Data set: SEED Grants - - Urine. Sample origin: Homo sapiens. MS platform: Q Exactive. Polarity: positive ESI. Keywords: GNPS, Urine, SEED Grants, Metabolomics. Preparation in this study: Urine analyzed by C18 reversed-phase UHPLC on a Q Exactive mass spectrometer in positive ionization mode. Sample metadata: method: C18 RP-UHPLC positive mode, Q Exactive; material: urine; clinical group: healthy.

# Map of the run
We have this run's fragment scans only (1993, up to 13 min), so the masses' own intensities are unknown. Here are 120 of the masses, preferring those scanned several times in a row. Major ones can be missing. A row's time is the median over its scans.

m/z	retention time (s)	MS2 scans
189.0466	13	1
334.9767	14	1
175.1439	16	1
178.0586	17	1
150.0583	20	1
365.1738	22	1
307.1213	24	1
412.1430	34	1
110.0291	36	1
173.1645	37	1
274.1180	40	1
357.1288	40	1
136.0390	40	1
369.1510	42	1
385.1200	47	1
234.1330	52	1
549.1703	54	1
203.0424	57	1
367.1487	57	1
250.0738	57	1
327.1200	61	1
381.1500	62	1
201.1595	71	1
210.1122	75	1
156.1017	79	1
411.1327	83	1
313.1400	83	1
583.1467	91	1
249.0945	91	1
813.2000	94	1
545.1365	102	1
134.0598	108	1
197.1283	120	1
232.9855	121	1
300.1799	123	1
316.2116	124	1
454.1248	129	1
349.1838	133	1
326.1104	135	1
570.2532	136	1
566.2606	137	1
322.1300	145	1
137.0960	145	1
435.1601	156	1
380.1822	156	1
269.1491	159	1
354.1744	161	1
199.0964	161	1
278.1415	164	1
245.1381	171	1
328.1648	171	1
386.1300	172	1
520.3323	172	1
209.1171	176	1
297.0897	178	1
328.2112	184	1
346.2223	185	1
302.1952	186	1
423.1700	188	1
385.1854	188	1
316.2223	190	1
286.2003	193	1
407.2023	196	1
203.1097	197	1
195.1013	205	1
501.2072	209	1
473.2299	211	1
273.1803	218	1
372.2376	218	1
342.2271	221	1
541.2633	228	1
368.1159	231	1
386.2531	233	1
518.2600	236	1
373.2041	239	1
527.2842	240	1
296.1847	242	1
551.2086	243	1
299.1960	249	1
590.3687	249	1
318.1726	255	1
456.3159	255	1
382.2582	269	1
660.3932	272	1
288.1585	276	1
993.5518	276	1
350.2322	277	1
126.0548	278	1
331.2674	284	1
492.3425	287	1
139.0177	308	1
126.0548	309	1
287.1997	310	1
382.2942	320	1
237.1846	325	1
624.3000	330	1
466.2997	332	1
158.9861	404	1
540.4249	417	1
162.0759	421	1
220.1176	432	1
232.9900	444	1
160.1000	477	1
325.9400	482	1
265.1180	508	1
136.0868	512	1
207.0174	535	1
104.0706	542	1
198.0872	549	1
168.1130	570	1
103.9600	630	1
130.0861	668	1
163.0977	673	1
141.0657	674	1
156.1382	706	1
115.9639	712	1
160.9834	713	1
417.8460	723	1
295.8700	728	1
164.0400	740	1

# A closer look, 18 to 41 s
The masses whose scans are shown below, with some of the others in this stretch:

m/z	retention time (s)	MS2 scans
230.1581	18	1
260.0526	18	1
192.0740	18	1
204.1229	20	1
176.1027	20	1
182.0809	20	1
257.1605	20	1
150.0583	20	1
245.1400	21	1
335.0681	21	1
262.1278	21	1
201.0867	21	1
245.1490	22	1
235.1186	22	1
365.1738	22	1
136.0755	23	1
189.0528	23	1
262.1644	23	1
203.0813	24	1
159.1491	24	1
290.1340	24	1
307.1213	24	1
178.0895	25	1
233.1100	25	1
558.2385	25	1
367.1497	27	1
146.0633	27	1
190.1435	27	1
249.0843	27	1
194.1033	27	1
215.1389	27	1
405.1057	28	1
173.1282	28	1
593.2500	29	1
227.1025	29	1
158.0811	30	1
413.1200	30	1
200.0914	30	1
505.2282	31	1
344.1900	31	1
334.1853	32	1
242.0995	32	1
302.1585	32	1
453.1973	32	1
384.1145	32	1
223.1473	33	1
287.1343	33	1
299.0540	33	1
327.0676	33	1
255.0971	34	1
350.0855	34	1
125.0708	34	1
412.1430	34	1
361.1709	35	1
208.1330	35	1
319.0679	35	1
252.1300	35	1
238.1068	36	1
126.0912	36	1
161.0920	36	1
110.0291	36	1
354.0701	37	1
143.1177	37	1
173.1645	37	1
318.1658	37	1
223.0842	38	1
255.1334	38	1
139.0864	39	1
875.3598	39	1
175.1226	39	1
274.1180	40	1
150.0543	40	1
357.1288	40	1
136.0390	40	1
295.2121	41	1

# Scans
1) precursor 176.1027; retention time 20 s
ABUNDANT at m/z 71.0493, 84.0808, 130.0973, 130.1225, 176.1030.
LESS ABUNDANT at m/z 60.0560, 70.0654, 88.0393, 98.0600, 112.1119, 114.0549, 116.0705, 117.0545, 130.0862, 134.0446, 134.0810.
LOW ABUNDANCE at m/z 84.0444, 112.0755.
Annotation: Peaks explained: 130.0973 C5H12N3O+, 116.0705 C5H10NO2+, 84.0808 C5H10N+, 71.0493 C4H7O+. C6H14N3O3+; most likely C6H13N3O3 as [M+H]+. No structure assigned.
Chance of each structure for C6H13N3O3 [M+H]+: 0.35 5-Guanidino-2-hydroxypentanoic acid, N=C(N)NCCCC(O)C(=O)O; 0.65 other

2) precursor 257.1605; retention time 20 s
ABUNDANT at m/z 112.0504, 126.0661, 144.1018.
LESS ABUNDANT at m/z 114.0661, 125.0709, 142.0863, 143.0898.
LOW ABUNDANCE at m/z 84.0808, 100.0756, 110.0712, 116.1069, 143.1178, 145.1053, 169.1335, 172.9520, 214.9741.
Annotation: Assigned ions: 144.1018 C7H14NO2+, 126.0661 C5H8N3O+, 114.0661 C4H8N3O+, 112.0504 C4H6N3O+. Best ion formula, uncertain: C11H21N4O3+.

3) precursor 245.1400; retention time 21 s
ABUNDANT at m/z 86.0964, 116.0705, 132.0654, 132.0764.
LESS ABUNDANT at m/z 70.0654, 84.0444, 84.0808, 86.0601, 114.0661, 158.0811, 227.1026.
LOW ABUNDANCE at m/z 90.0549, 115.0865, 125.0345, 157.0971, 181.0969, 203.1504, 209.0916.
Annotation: Fragments with one fitting formula: 86.0964 C5H12N+, 86.0601 C4H8NO+, 84.0808 C5H10N+, 84.0444 C4H6NO+, 70.0654 C4H8N+. Commonly read as 86.0964 (leucine or isoleucine immonium), 70.0654 (proline immonium), though other structures fit.

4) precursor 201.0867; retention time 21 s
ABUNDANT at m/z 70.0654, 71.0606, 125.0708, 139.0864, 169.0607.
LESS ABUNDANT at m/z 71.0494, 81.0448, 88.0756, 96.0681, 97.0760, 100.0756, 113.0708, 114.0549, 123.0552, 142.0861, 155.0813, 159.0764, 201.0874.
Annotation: Ion formula C8H13N2O4+; adduct and structure open.

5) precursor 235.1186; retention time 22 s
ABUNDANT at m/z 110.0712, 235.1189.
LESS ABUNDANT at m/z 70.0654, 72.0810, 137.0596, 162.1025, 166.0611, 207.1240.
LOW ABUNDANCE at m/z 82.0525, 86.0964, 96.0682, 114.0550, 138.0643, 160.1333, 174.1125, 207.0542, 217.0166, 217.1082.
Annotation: Fragment formulas: 166.0611 C7H8N3O2+, 162.1025 C9H12N3+, 137.0596 C8H9O2+, 110.0712 C5H8N3+, 72.0810 C4H10N+, 70.0654 C4H8N+. Ion formula C11H15N4O2+; adduct and structure open.

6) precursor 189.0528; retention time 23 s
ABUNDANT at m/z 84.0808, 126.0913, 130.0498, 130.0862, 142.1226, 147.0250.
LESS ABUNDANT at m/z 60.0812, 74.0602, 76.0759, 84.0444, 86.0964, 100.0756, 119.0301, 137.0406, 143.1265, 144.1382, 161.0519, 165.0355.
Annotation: Fragments with one fitting formula: 100.0756 C5H10NO+, 84.0808 C5H10N+, 84.0444 C4H6NO+, 74.0602 C3H8NO+, 60.0812 C3H10N+. Commonly read as 84.0808 (lysine or pipecolate immonium), 84.0444 (glutamate or glutamine fragment), though other structures fit.

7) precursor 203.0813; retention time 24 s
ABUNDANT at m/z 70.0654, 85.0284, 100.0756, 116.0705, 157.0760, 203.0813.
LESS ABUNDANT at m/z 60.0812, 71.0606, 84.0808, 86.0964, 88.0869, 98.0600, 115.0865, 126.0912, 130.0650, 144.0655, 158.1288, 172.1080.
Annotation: Ion formula C11H11N2O2+; adduct and structure open.

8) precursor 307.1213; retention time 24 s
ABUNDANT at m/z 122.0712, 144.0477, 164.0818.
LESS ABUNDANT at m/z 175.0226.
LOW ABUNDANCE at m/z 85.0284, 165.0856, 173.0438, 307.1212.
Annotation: C14H19N4O2S+; most likely C14H19N4O2S as [M]+. No structure assigned. Likely class: Diazines.
Chance of each structure for C14H19N4O2S [M]+: 0.20 CC(=O)Nc1nc(C)ncc1C[n+]1csc(CCO)c1C (in silico); 0.09 CC(=O)OCCc1sc[n+](Cc2cnc(C)nc2N)c1C; 0.03 CC(=O)Nc1ccc(C[n+]2csc(CCO)c2C)c(N)n1; 0.68 other

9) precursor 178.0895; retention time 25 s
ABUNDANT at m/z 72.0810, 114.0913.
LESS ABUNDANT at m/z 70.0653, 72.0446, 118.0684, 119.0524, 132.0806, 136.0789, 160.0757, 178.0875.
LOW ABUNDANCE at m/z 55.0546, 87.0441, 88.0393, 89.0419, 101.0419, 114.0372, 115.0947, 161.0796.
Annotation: C7H16NO2S+; most likely C7H15NO2S as [M+H]+. No structure assigned.
Chance of each structure for C7H15NO2S [M+H]+: 0.19 CC(=O)NCCCC[S+](C)[O-] (in silico); 0.81 other

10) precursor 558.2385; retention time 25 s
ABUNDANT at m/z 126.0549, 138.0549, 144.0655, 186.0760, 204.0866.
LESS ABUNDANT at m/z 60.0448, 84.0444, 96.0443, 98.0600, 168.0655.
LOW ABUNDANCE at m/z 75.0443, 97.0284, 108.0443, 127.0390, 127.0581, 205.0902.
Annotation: Ion formula C22H40NO15+; adduct and structure open.

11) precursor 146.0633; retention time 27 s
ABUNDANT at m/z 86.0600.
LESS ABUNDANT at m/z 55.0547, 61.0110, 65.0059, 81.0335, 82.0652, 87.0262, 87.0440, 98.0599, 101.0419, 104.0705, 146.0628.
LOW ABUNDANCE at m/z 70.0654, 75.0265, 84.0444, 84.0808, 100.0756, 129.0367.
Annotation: Assigned ions: 101.0419 C5H9S+, 87.0262 C4H7S+, 86.0600 C4H8NO+, 82.0652 C5H8N+, 61.0110 C2H5S+, 55.0547 C4H7+. Ion formula C6H12NOS+; adduct and structure open.

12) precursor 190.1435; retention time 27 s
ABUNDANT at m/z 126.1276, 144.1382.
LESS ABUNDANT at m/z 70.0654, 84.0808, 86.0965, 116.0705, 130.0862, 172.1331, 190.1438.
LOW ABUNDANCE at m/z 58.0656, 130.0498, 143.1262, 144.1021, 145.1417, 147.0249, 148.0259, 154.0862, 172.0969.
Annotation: C9H20NO3+; most likely C9H19NO3 as [M+H]+. No structure assigned. Likely class: Carboxylic acids and derivatives.
Chance of each structure for C9H19NO3 [M+H]+: 0.14 2-(2-hydroxypropylamino)-3-methylpentanoic acid, CCC(C)C(NCC(C)O)C(=O)O; 0.03 2-(2-hydroxypropylamino)-4-methylpentanoic acid, CC(C)CC(NCC(C)O)C(=O)O; 0.83 other

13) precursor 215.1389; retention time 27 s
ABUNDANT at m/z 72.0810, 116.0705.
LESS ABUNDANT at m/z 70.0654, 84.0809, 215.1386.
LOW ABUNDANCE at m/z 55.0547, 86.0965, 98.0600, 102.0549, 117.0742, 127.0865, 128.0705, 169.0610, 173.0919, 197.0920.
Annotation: Fragments: 116.0705 C5H10NO2+, 72.0810 C4H10N+, 70.0654 C4H8N+. Putatively Valylproline (C10H18N2O3, [M+H]+): CC(C)C(N)C(=O)N1CCCC1C(=O)O

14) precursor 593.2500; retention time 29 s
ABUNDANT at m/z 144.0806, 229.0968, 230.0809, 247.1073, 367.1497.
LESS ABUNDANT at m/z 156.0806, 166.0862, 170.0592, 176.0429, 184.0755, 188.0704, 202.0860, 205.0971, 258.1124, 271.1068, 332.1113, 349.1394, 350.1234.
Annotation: Fragments with one fitting formula: 156.0806 C11H10N+, 144.0806 C10H10N+.

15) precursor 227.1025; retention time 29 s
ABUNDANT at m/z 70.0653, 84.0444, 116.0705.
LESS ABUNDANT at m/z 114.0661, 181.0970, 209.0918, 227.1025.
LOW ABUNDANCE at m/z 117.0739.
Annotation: Neutral formula C10H14N2O4 ([M+H]+); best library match PyroGlu-Pro, SMILES O=C1CCC(C(=O)N2CCCC2C(=O)O)N1. Stereochemistry is not determined.

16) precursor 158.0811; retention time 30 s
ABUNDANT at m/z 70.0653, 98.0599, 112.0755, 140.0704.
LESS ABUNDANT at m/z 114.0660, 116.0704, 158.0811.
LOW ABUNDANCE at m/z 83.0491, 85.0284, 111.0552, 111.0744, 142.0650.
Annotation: Peaks explained: 112.0755 C6H10NO+, 70.0653 C4H8N+. Ion formula C7H12NO3+; adduct and structure open.

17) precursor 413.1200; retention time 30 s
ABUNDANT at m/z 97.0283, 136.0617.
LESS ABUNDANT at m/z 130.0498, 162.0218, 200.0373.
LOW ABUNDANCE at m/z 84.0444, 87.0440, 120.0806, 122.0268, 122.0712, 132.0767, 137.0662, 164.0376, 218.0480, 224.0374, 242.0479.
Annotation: Fragments with one fitting formula: 136.0617 C5H6N5+, 130.0498 C5H8NO3+, 97.0283 C5H5O2+. Commonly read as 136.0617 (protonated adenine), though other structures fit. Candidate ion formulas, none certain: C18H17N6O6+ 0.17.

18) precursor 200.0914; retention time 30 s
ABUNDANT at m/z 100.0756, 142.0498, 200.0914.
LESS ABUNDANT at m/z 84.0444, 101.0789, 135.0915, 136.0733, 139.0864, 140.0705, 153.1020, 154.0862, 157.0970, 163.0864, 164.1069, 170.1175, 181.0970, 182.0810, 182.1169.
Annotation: Assigned ions: 142.0498 C6H8NO3+, 100.0756 C5H10NO+. Ion formula C9H14NO4+; adduct and structure open.

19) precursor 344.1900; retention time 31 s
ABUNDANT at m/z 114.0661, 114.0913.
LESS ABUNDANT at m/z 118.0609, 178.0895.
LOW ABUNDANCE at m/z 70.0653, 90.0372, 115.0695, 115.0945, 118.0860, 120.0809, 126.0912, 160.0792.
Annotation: Fragments with one fitting formula: 114.0913 C6H12NO+, 114.0661 C4H8N3O+.

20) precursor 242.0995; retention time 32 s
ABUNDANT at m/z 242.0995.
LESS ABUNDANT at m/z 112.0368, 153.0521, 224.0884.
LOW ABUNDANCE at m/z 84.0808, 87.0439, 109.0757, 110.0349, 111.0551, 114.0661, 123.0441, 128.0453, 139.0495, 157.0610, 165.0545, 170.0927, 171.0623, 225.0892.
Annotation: Mass differences fit H2O to 224.0884. Likely pantothenic acid, CC(C)(CO)C(O)C(=O)NCCC(=O)O or a close isomer (C9H17NO5, [M+Na]+).
Chance of each structure for C9H17NO5 [M+Na]+: 0.40 pantothenic acid, CC(C)(CO)C(O)C(=O)NCCC(=O)O; 0.60 other

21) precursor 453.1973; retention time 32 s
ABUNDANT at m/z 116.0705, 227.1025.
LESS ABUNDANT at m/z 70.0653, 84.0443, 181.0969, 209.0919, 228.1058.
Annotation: Comes out with scan 15, and together they fit one molecule, C10H14N2O4, as [M+H]+ there and [2M+H]+ here. So this ion is probably C20H29N4O8+.

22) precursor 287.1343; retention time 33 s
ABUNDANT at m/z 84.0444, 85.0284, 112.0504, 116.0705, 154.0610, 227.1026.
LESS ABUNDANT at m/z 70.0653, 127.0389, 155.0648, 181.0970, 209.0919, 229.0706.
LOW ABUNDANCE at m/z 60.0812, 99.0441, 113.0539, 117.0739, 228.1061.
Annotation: C11H19N4O5+; most likely C11H18N4O5 as [M+H]+. No structure assigned.

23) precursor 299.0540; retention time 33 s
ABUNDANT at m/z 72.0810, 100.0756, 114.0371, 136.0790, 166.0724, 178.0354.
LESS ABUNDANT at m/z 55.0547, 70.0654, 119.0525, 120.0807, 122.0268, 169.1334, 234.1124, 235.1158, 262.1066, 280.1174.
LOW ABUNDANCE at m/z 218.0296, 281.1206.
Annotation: Fragment formulas: 178.0354 C6H12NOS2+, 136.0790 C5H14NOS+, 114.0371 C5H8NS+, 72.0810 C4H10N+. C9H19N2O3S3+; most likely C9H18N2O3S3 as [M+H]+. No structure assigned.
Chance of each structure for C9H18N2O3S3 [M+H]+: 0.53 Sulforaphane-cysteine, C[S+]([O-])CCCCNC(=S)SCC(N)C(=O)O; 0.47 other

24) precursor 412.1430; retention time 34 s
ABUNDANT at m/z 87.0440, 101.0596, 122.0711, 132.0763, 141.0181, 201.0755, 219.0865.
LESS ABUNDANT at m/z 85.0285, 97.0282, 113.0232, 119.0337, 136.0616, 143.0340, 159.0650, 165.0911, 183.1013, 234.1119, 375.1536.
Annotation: Fragments with one fitting formula: 136.0616 C5H6N5+, 122.0711 C6H8N3+, 101.0596 C5H9O2+, 87.0440 C4H7O2+, 85.0285 C4H5O2+. Commonly read as 136.0616 (protonated adenine), though other structures fit.

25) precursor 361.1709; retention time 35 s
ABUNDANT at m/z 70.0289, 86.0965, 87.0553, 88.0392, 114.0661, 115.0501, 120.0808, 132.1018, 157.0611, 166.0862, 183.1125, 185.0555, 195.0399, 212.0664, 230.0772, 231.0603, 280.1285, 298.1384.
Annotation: Assigned product ions: 230.0772 C8H12N3O5+, 185.0555 C7H9N2O4+, 114.0661 C4H8N3O+, 86.0965 C5H12N+. C14H25N4O7+; most likely C14H24N4O7 as [M+H]+. No structure assigned.

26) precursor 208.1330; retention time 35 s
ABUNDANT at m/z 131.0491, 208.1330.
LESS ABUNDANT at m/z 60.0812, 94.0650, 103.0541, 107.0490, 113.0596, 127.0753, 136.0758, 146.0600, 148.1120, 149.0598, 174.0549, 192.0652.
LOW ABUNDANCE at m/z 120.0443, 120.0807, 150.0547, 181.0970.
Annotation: Ion formula C12H18NO2+; adduct and structure open.

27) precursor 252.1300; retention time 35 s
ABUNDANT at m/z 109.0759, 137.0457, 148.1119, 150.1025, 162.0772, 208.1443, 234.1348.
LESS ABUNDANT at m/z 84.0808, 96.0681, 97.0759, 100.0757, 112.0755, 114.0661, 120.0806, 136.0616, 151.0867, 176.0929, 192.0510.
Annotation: Fragments with one fitting formula: 114.0661 C4H8N3O+, 112.0755 C6H10NO+, 109.0759 C6H9N2+, 97.0759 C5H9N2+, 84.0808 C5H10N+. Commonly read as 84.0808 (lysine or pipecolate immonium), though other structures fit.

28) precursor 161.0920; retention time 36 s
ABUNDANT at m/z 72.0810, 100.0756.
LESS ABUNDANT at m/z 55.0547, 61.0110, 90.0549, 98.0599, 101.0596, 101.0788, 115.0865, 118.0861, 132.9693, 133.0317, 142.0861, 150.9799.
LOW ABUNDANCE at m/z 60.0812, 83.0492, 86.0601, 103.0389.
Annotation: Assigned product ions: 118.0861 C5H12NO2+, 100.0756 C5H10NO+, 72.0810 C4H10N+. C6H13N2O3+; most likely C6H12N2O3 as [M+H]+. No structure assigned.
Chance of each structure for C6H12N2O3 [M+H]+: 0.35 N-carbamoyl-valine, CC(C)C(NC(N)=O)C(=O)O; 0.65 other

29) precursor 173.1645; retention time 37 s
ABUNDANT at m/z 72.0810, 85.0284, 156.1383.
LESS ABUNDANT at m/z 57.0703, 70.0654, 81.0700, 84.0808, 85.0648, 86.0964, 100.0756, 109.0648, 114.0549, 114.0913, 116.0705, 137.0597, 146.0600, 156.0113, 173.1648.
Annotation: Peaks explained: 156.1383 C9H18NO+, 114.0913 C6H12NO+, 85.0648 C5H9O+, 72.0810 C4H10N+. C9H21N2O+; most likely C9H20N2O as [M+H]+. No structure assigned.

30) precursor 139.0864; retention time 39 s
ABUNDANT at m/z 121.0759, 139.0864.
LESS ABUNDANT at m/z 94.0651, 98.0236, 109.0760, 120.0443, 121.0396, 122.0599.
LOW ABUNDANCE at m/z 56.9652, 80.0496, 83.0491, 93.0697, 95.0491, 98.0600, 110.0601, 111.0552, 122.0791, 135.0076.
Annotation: C7H11N2O+; most likely C7H10N2O as [M+H]+. No structure assigned.

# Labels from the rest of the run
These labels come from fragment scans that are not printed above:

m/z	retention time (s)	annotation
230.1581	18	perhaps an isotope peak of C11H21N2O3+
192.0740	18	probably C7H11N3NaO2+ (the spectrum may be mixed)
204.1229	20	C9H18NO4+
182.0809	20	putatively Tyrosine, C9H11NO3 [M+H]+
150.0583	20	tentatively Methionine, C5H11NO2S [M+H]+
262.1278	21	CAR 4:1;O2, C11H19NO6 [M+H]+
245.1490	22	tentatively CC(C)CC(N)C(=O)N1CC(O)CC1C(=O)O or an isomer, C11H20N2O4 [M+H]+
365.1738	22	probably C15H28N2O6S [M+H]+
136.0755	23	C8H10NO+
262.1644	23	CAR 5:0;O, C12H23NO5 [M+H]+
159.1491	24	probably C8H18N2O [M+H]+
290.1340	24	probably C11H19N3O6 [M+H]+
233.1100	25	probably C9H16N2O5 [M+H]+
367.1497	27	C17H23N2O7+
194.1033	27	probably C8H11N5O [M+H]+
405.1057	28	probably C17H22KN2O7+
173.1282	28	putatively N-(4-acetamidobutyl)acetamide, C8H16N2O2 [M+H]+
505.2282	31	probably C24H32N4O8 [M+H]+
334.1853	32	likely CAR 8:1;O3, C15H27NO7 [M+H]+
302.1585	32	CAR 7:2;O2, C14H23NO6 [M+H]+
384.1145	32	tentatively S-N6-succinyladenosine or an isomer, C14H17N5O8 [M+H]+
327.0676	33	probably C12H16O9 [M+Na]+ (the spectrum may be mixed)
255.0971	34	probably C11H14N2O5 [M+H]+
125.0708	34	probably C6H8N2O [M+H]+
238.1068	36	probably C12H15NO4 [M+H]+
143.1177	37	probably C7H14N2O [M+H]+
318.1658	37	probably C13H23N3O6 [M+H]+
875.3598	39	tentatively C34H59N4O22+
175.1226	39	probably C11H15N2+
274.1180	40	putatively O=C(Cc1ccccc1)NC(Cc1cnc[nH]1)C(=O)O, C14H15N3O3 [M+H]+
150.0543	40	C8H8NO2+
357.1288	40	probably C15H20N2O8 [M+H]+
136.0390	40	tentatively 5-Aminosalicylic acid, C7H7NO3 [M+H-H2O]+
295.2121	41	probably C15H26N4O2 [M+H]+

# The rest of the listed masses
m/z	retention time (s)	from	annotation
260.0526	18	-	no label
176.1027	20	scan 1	probably C6H13N3O3 [M+H]+
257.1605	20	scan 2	tentatively C11H21N4O3+
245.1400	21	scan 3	no label
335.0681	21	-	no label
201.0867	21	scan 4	C8H13N2O4+
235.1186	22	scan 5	C11H15N4O2+
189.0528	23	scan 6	no label
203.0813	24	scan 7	C11H11N2O2+
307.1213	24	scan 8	probably C14H19N4O2S [M]+
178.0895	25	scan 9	probably C7H15NO2S [M+H]+
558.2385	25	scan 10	C22H40NO15+
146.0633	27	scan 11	C6H12NOS+
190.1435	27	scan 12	probably C9H19NO3 [M+H]+
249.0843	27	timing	probably [M+Na]+ of the molecule that gives 227.1025 (putatively PyroGlu-Pro)
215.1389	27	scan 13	putatively Valylproline, C10H18N2O3 [M+H]+
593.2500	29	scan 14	no label
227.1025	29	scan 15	putatively PyroGlu-Pro, C10H14N2O4 [M+H]+
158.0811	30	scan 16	C7H12NO3+
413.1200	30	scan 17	no label
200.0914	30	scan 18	C9H14NO4+
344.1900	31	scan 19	no label
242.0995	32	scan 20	likely pantothenic acid or an isomer, C9H17NO5 [M+Na]+
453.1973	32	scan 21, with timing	probably [2M+H]+ of the molecule that gives 227.1025 (putatively PyroGlu-Pro)
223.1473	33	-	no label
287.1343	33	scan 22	probably C11H18N4O5 [M+H]+
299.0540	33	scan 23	probably C9H18N2O3S3 [M+H]+
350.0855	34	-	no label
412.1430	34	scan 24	no label
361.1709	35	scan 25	probably C14H24N4O7 [M+H]+
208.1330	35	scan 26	C12H18NO2+
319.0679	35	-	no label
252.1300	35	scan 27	no label
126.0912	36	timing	probably [M+H-NH3]+ of the molecule that gives 143.1177 (C7H14N2O)
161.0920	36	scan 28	probably C6H12N2O3 [M+H]+
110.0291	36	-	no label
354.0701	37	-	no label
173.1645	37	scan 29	probably C9H20N2O [M+H]+
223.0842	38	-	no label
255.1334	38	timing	probably [M+NH4]+ of the molecule that gives 238.1068 (C12H15NO4)
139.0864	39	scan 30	probably C7H10N2O [M+H]+

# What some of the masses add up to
- At 29 s, 3 masses probably come from one molecule, putatively PyroGlu-Pro (C10H14N2O4): 227.1025 [M+H]+, 249.0843 [M+Na]+ and 453.1973 [2M+H]+.
- At 36 s, 2 masses probably come from one molecule, C12H15NO4: 238.1068 [M+H]+ and 255.1334 [M+NH4]+.
- At 37 s, 2 masses probably come from one molecule, C7H14N2O: 143.1177 [M+H]+ and 126.0912 [M+H-NH3]+.